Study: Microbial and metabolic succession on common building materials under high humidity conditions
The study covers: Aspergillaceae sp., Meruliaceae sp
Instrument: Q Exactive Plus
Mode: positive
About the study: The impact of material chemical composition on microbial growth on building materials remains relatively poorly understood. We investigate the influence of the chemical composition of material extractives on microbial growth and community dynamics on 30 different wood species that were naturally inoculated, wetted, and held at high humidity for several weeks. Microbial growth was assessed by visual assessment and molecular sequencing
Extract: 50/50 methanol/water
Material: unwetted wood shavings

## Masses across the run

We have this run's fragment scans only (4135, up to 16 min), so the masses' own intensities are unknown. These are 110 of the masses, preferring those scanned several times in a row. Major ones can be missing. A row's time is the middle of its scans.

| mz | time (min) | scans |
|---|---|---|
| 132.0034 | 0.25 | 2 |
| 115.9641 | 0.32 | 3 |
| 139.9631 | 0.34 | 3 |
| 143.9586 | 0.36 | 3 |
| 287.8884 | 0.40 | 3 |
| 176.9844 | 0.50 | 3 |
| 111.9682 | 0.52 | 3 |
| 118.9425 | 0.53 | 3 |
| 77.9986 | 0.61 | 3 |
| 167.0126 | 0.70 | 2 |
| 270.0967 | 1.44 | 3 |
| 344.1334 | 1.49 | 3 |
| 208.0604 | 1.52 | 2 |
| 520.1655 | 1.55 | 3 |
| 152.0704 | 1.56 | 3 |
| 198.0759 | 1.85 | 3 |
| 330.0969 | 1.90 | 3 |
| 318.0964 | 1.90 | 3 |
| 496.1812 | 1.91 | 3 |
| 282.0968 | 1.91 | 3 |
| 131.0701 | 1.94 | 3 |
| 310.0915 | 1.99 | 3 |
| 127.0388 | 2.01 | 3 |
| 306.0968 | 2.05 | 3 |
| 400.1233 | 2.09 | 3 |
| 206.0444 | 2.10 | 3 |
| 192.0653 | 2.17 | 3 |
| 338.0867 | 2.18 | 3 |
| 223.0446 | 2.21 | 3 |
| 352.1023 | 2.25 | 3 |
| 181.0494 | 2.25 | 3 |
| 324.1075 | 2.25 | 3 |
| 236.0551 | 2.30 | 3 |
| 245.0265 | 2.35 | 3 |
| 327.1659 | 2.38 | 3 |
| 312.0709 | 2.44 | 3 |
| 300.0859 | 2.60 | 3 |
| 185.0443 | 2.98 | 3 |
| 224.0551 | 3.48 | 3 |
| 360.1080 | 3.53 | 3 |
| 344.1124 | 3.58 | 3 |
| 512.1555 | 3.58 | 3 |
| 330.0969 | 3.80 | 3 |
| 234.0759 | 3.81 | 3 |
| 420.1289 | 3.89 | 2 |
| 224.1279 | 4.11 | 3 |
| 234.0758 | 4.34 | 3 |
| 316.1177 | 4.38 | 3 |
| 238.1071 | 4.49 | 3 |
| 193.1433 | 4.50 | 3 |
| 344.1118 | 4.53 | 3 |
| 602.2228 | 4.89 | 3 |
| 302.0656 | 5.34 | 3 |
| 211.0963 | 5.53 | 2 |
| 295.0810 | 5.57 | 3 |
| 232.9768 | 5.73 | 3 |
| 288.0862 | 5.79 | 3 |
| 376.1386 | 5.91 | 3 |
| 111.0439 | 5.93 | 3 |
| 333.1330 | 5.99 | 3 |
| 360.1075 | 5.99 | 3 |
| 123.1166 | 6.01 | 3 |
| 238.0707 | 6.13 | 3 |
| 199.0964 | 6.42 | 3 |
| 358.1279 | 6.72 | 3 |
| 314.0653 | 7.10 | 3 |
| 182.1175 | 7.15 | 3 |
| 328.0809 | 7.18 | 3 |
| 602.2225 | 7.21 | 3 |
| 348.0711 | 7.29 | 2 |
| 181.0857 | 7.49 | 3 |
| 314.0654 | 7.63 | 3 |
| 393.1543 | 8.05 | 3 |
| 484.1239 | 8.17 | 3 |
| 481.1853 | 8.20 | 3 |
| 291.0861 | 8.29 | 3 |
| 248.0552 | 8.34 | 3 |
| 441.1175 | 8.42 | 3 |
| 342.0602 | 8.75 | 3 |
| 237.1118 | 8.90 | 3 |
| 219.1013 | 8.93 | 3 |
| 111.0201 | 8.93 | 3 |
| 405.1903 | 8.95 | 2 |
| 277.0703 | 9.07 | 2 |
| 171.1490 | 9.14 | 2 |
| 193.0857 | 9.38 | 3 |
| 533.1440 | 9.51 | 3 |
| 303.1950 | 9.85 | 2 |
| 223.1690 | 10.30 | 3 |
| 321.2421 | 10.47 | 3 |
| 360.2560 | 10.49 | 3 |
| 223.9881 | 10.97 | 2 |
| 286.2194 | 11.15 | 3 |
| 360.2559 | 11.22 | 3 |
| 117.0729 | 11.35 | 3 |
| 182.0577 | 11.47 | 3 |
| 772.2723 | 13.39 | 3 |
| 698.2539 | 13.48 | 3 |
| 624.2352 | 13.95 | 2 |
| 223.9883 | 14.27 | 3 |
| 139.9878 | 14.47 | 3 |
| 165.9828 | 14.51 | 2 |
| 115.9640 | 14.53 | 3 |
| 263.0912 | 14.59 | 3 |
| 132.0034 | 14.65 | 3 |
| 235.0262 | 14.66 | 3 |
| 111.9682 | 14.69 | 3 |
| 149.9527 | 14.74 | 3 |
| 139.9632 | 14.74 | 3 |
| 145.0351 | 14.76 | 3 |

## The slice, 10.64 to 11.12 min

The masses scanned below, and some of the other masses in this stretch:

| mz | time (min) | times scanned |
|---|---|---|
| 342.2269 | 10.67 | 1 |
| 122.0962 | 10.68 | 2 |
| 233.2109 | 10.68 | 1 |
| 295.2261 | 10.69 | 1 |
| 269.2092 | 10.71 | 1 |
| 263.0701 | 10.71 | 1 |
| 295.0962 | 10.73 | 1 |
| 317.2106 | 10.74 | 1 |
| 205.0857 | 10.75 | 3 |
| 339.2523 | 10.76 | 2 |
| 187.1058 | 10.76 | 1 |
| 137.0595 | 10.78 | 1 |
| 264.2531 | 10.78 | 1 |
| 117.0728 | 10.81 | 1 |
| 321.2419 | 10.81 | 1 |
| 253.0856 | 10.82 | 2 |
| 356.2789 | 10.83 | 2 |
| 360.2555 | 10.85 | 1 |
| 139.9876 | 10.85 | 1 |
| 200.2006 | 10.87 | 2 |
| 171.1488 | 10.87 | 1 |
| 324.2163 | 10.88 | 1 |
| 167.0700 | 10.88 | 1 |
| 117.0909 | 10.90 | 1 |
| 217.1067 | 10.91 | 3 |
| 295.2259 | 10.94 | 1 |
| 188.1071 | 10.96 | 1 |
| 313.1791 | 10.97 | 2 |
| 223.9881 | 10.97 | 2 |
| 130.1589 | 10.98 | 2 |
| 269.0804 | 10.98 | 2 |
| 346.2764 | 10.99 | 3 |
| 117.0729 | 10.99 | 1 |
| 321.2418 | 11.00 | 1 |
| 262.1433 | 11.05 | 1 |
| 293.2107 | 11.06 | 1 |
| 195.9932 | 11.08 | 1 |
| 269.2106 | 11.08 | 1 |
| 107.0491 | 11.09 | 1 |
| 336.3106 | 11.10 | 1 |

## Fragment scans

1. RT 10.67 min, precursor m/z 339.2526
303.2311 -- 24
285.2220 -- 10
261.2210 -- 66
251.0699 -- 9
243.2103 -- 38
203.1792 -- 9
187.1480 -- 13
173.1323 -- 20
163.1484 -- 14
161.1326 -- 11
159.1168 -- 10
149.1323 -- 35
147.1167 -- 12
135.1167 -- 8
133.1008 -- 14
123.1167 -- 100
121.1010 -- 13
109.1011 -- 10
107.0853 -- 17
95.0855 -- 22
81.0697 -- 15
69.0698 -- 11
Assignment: Ion C20H35O4+, likely [M+H]+ of C20H34O4; structure open.
Annotated peaks: 69.0698 = C5H9+ | 81.0697 = C6H9+ | 95.0855 = C7H11+ | 107.0853 = C8H11+ | 109.1011 = C8H13+ | 121.1010 = C9H13+ | 123.1167 = C9H15+ | 133.1008 = C10H13+ | 135.1167 = C10H15+ | 147.1167 = C11H15+ | 149.1323 = C11H17+ | 159.1168 = C12H15+ | 161.1326 = C12H17+ | 163.1484 = C12H19+ | 173.1323 = C13H17+ | 203.1792 = C15H23+ | 243.2103 = C18H27+ | 261.2210 = C18H29O+ loss of C2H6O3 | 285.2220 = C20H29O+ loss of 3 H2O | 303.2311 = C20H31O2+ loss of 2 H2O

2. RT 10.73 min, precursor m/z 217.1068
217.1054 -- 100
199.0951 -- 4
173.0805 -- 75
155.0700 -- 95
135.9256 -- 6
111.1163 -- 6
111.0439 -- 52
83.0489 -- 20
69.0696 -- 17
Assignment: The ion is C10H17O5+.
Annotated peaks: 69.0696 = C5H9+ | 83.0489 = C5H7O+ | 111.0439 = C6H7O2+ | 111.1163 = C8H15+ | 155.0700 = C8H11O3+ loss of C2H6O2 | 173.0805 = C8H13O4+ loss of C2H4O | 217.1054 = C10H17O5+ precursor

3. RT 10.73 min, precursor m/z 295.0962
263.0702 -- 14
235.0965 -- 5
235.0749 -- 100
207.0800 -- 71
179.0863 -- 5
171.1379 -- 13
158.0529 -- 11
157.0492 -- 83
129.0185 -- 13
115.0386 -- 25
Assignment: Ion C18H15O4+, likely [M+H]+ of C18H14O4; structure open.
Ranked candidates for C18H14O4 [M+H]+: methyl 2-(1,3-dioxo-2-phenylinden-2-yl)acetate, COC(=O)CC1(c2ccccc2)C(=O)c2ccccc2C1=O, p=17% | not listed, p=83%
Annotated peaks: 115.0386 = C5H7O3+ | 129.0185 = C5H5O4+ | 157.0492 = C7H9O4+ | 179.0863 = C14H11+ | 207.0800 = C15H11O+ loss of C3H4O3 | 235.0749 = C16H11O2+ loss of C2H4O2 | 263.0702 = C17H11O3+ loss of CH4O

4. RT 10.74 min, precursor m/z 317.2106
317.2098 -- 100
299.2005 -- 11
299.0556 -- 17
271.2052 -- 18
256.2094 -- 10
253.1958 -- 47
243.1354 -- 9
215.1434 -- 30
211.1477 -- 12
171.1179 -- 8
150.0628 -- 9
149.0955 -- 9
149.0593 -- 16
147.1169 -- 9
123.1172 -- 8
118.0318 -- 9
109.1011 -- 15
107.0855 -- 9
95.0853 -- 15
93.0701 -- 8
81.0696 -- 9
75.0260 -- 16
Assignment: The ion is C20H29O3+.
Annotated peaks: 81.0696 = C6H9+ | 93.0701 = C7H9+ | 95.0853 = C7H11+ | 107.0855 = C8H11+ | 109.1011 = C8H13+ | 123.1172 = C9H15+ | 147.1169 = C11H15+ | 149.0593 = C9H9O2+ | 149.0955 = C10H13O+ | 211.1477 = C16H19+ | 215.1434 = C15H19O+ | 253.1958 = C19H25+ loss of CH2O2 + H2O | 271.2052 = C19H27O+ loss of CH2O2 | 299.2005 = C20H27O2+ loss of H2O | 317.2098 = C20H29O3+ precursor

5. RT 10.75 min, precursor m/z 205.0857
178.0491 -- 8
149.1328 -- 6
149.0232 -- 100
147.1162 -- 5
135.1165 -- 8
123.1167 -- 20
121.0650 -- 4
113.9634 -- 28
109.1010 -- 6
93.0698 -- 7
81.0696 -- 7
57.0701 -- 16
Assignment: The ion is C12H13O3+.
Annotated peaks: 57.0701 = C4H9+ | 81.0696 = C6H9+ | 93.0698 = C7H9+ | 121.0650 = C8H9O+ loss of C4H4O2 | 149.0232 = C8H5O3+ loss of C4H8

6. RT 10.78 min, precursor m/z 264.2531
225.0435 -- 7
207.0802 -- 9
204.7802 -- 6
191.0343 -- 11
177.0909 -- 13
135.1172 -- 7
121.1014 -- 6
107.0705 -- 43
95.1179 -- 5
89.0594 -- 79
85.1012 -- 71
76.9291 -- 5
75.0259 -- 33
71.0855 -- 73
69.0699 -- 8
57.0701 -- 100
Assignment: Ion C14H34NO3+, likely [M+NH4]+ of C14H30O3; structure open. Likely class: Organooxygen compounds.
Ranked candidates for C14H30O3 [M+NH4]+: 2-(2-decoxyethoxy)ethanol, CCCCCCCCCCOCCOCCO, p=13% | 2-[2-(7-methylnonoxy)ethoxy]ethanol, CCC(C)CCCCCCOCCOCCO, p=10% | 2-[2-(8-methylnonoxy)ethoxy]ethanol, CC(C)CCCCCCCOCCOCCO, p=5% | 2-[2-(3-methylnonoxy)ethoxy]ethanol, CCCCCCC(C)CCOCCOCCO, p=3% | CC(C)CCCC(C)CCOCCOCCO (in silico), p=3% | not listed, p=66%
Annotated peaks: 57.0701 = C4H9+ | 69.0699 = C5H9+ | 71.0855 = C5H11+ | 85.1012 = C6H13+ | 107.0705 = C4H11O3+ | 121.1014 = C9H13+ | 135.1172 = C10H15+

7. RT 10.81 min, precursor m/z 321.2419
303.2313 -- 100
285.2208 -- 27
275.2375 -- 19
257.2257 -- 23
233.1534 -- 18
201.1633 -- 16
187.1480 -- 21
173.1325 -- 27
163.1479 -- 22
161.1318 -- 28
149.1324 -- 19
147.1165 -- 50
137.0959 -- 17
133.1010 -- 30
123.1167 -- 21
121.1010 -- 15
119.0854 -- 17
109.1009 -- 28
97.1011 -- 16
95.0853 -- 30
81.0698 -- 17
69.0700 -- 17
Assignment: Appears at about the same time as scan 1, and the two masses fit one molecule, C20H34O4, as [M+H]+ there and [M+H-H2O]+ here. That would make the ion C20H33O3+.
Annotated peaks: 69.0700 = C5H9+ | 81.0698 = C6H9+ | 95.0853 = C7H11+ | 97.1011 = C7H13+ | 109.1009 = C8H13+ | 119.0854 = C9H11+ | 121.1010 = C9H13+ | 123.1167 = C9H15+ | 133.1010 = C10H13+ | 137.0959 = C9H13O+ | 147.1165 = C11H15+ | 149.1324 = C11H17+ | 161.1318 = C12H17+ | 163.1479 = C12H19+ | 173.1325 = C13H17+ | 187.1480 = C14H19+ | 201.1633 = C15H21+ | 233.1534 = C15H21O2+ loss of C5H12O | 257.2257 = C19H29+ loss of CH2O2 + H2O | 275.2375 = C19H31O+ loss of CH2O2 | 285.2208 = C20H29O+ loss of 2 H2O | 303.2313 = C20H31O2+ loss of H2O

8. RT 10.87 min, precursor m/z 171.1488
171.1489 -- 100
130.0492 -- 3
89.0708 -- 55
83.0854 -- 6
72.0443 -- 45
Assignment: Ion C9H19N2O+, likely [M+H]+ of C9H18N2O; structure open.
Annotated peaks: 72.0443 = C3H6NO+ loss of C6H13N | 83.0854 = C6H11+ loss of C3H8N2O | 89.0708 = C3H9N2O+ loss of C6H10 | 171.1489 = C9H19N2O+ precursor

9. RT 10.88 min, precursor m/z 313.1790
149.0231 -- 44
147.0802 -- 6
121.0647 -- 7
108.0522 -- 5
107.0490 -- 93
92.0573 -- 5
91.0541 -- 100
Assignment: Ion C20H25O3+, likely [M+H]+ of C20H24O3; structure open.
Annotated peaks: 91.0541 = C7H7+ | 107.0490 = C7H7O+ | 121.0647 = C8H9O+ | 147.0802 = C10H11O+ | 149.0231 = C8H5O3+

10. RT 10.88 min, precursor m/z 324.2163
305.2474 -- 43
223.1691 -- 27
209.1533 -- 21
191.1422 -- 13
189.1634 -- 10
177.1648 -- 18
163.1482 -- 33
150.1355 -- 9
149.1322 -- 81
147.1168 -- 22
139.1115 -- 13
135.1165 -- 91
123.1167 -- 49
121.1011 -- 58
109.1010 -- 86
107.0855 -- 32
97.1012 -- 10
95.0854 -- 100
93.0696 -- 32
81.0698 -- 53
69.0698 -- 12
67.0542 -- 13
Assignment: The ion is C18H30NO4+.
Annotated peaks: 67.0542 = C5H7+ | 69.0698 = C5H9+ | 81.0698 = C6H9+ | 93.0696 = C7H9+ | 95.0854 = C7H11+ | 97.1012 = C7H13+ | 107.0855 = C8H11+ | 109.1010 = C8H13+ | 121.1011 = C9H13+ | 123.1167 = C9H15+ | 135.1165 = C10H15+ | 139.1115 = C9H15O+ | 147.1168 = C11H15+ | 149.1322 = C11H17+ | 163.1482 = C12H19+ | 189.1634 = C14H21+ | 191.1422 = C13H19O+ | 209.1533 = C13H21O2+ | 223.1691 = C14H23O2+

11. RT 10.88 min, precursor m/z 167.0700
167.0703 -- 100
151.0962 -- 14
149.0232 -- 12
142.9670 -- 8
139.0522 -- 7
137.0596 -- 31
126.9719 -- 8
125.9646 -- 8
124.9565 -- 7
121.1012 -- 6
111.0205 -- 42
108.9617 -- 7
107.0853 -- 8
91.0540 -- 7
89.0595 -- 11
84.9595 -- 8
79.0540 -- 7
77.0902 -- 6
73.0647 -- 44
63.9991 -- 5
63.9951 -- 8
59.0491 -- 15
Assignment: Ion C9H11O3+, likely [M+H]+ of C9H10O3; structure open.

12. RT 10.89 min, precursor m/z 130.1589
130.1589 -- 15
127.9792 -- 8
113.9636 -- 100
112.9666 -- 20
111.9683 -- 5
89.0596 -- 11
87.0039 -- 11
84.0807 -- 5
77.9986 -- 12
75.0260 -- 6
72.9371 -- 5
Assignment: Tentative composition C8H20N+. Possibly formed in the source. Much of the strong signal is not assigned to this ion.

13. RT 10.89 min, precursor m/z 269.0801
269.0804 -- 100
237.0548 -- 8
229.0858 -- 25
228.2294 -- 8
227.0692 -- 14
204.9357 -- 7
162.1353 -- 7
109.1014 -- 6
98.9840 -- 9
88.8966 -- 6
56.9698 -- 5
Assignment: Tentative composition C16H13O4+.

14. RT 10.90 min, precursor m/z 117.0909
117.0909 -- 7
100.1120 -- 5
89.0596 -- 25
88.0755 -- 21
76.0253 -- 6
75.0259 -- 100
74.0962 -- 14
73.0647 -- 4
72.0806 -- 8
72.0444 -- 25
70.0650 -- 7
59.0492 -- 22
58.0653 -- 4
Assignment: The ion is C6H13O2+. This ion alone may not settle the call. Much of the strong signal is not assigned to this ion.

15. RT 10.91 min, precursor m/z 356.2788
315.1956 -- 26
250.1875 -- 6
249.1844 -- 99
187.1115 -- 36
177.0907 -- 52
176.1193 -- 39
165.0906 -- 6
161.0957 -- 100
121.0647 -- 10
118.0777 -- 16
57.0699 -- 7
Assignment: Tentatively 1,4-bis(2-tert-butylperoxypropan-2-yl)benzene, CC(C)(C)OOC(C)(C)c1ccc(C(C)(C)OOC(C)(C)C)cc1 (C20H34O4, [M+NH4]+).
Ranked candidates for C20H34O4 [M+NH4]+: 1,4-bis(2-tert-butylperoxypropan-2-yl)benzene, CC(C)(C)OOC(C)(C)c1ccc(C(C)(C)OOC(C)(C)C)cc1, p=54% | not listed, p=46%
Annotated peaks: 57.0699 = C4H9+ | 118.0777 = C9H10+• | 121.0647 = C8H9O+ | 161.0957 = C11H13O+ | 165.0906 = C10H13O2+ | 176.1193 = C12H16O+• | 177.0907 = C11H13O2+ | 187.1115 = C13H15O+

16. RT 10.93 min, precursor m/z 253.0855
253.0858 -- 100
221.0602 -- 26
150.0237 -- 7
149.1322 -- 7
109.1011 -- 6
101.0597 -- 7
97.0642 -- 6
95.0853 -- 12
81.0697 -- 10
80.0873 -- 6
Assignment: Tentative composition C16H13O3+.

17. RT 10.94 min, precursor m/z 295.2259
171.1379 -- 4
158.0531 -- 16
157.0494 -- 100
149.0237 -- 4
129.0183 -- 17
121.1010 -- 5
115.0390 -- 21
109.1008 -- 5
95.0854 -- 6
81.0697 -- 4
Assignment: Tentative composition C18H31O3+. This scan alone may not settle the call. Much of the strong signal is not assigned to this ion.

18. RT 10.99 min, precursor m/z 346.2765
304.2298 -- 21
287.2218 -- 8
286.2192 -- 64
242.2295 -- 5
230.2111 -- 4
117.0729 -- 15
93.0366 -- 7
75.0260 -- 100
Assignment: Mass differences fit C3H6 to 304.2298. Ranked ion formulas (unconfirmed): C19H40NO2S+, score 0.56. If right, neutral C19H39NO2S, [M+H]+. Assuming C19H40NO2S+: assigned product ions: 304.2298 C16H34NO2S+, 286.2192 C16H32NOS+, 230.2111 C13H28NO2+, 117.0729 C6H13S+, 93.0366 C3H9OS+, 75.0260 C3H7S+. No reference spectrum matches.

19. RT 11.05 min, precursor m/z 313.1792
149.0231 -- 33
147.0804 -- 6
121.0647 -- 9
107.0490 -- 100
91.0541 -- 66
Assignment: Tentative composition C20H25O3+.
Annotated peaks: 91.0541 = C7H7+ | 107.0490 = C7H7O+ | 121.0647 = C8H9O+ | 147.0804 = C10H11O+ | 149.0231 = C8H5O3+

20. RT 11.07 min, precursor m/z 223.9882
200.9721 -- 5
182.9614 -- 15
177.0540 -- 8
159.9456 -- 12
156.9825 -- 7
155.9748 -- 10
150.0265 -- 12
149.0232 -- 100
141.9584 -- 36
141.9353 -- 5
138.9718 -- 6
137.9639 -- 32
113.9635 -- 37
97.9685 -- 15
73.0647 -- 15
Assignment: Reads as inorganic or metal-containing ion.

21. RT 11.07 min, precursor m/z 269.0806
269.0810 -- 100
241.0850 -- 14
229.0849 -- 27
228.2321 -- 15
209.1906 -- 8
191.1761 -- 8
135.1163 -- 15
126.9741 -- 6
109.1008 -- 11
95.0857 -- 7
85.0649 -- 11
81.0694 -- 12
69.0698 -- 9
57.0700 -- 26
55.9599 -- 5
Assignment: The ion is C16H13O4+.

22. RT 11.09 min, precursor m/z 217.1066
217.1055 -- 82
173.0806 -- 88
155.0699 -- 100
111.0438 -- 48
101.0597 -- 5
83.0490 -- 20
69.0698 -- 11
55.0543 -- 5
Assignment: [M+H]+ of C10H16O5; a weak lead is Lactone G (AA-DEG), O=C1CCCCC(=O)OCCOCCO1 or something close to it.
Ranked candidates: Lactone G (AA-DEG), O=C1CCCCC(=O)OCCOCCO1 as [M+H]+, p=47% | bis(2-hydroxyethyl) hexanedioate, O=C(CCCCC(=O)OCCO)OCCO as [M+H-H2O]+, p=7% | 6-[2-(2-hydroxyethoxy)ethoxy]-6-oxohexanoic acid, O=C(O)CCCCC(=O)OCCOCCO as [M+H-H2O]+, p=6% | not listed, p=40%
Annotated peaks: 55.0543 = C4H7+ | 69.0698 = C5H9+ | 83.0490 = C5H7O+ | 101.0597 = C5H9O2+ | 111.0438 = C6H7O2+ | 155.0699 = C8H11O3+ loss of C2H6O2 | 173.0806 = C8H13O4+ loss of C2H4O | 217.1055 = C10H17O5+ precursor

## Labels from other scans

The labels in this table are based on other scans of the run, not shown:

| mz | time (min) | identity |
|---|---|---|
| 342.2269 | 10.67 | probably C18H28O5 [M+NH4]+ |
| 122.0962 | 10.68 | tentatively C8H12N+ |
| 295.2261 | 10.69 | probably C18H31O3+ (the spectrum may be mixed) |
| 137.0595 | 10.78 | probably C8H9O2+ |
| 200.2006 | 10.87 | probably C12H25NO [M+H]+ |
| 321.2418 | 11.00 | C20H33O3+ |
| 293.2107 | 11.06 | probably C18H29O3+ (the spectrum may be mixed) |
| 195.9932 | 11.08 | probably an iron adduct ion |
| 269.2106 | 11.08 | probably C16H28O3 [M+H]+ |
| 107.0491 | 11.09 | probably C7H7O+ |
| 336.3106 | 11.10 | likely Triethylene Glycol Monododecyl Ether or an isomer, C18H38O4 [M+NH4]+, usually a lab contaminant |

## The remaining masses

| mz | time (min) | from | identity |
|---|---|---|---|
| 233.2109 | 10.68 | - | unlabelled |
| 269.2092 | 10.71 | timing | probably [M+Na]+ of the molecule that gives 264.2531 (C14H30O3) |
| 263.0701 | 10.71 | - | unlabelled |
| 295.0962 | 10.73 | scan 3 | probably C18H14O4 [M+H]+ |
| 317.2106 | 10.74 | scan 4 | C20H29O3+ |
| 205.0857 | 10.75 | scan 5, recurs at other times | C12H13O3+ (perhaps background, or a peak's tail) |
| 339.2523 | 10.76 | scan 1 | probably C20H34O4 [M+H]+ |
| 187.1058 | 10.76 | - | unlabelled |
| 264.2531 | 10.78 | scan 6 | probably C14H30O3 [M+NH4]+ |
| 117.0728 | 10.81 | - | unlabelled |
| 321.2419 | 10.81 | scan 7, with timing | probably [M+H-H2O]+ of the molecule that gives 339.2523 (C20H34O4) |
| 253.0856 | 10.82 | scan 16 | tentatively C16H13O3+ |
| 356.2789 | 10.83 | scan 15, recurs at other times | tentatively 1,4-bis(2-tert-butylperoxypropan-2-yl)benzene, C20H34O4 [M+NH4]+, usually a lab contaminant (perhaps background, or a peak's tail) |
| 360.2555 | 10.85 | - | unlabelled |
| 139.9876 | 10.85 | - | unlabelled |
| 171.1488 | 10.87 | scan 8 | probably C9H18N2O [M+H]+ |
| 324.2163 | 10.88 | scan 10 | C18H30NO4+ |
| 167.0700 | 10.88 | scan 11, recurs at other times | probably C9H10O3 [M+H]+ (perhaps background, or a peak's tail) |
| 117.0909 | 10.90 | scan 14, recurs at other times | probably C6H13O2+ (the spectrum may be mixed) (perhaps background, or a peak's tail) |
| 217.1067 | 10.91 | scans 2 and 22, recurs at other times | tentatively Lactone G (AA-DEG) or an isomer, C10H16O5 [M+H]+, usually a lab contaminant (perhaps background, or a peak's tail) |
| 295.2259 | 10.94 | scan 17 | tentatively C18H31O3+ (the spectrum may be mixed) |
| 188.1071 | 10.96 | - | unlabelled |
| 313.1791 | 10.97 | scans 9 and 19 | probably C20H24O3 [M+H]+ |
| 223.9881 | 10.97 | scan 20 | probably an inorganic or metal-containing ion |
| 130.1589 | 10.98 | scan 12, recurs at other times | tentatively C8H20N+ (the spectrum may be mixed) (perhaps background, or a peak's tail) |
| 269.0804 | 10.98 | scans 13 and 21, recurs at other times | tentatively C16H13O4+ (perhaps background, or a peak's tail) |
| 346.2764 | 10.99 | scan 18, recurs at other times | unlabelled (perhaps background, or a peak's tail) |
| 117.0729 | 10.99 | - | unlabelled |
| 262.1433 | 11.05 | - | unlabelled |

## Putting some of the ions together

- At 10.76 min, 2 masses probably come from one molecule, C20H34O4: 339.2523 [M+H]+ and 321.2419 [M+H-H2O]+.
- At 10.78 min, 2 masses probably come from one molecule, C14H30O3: 264.2531 [M+NH4]+ and 269.2092 [M+Na]+.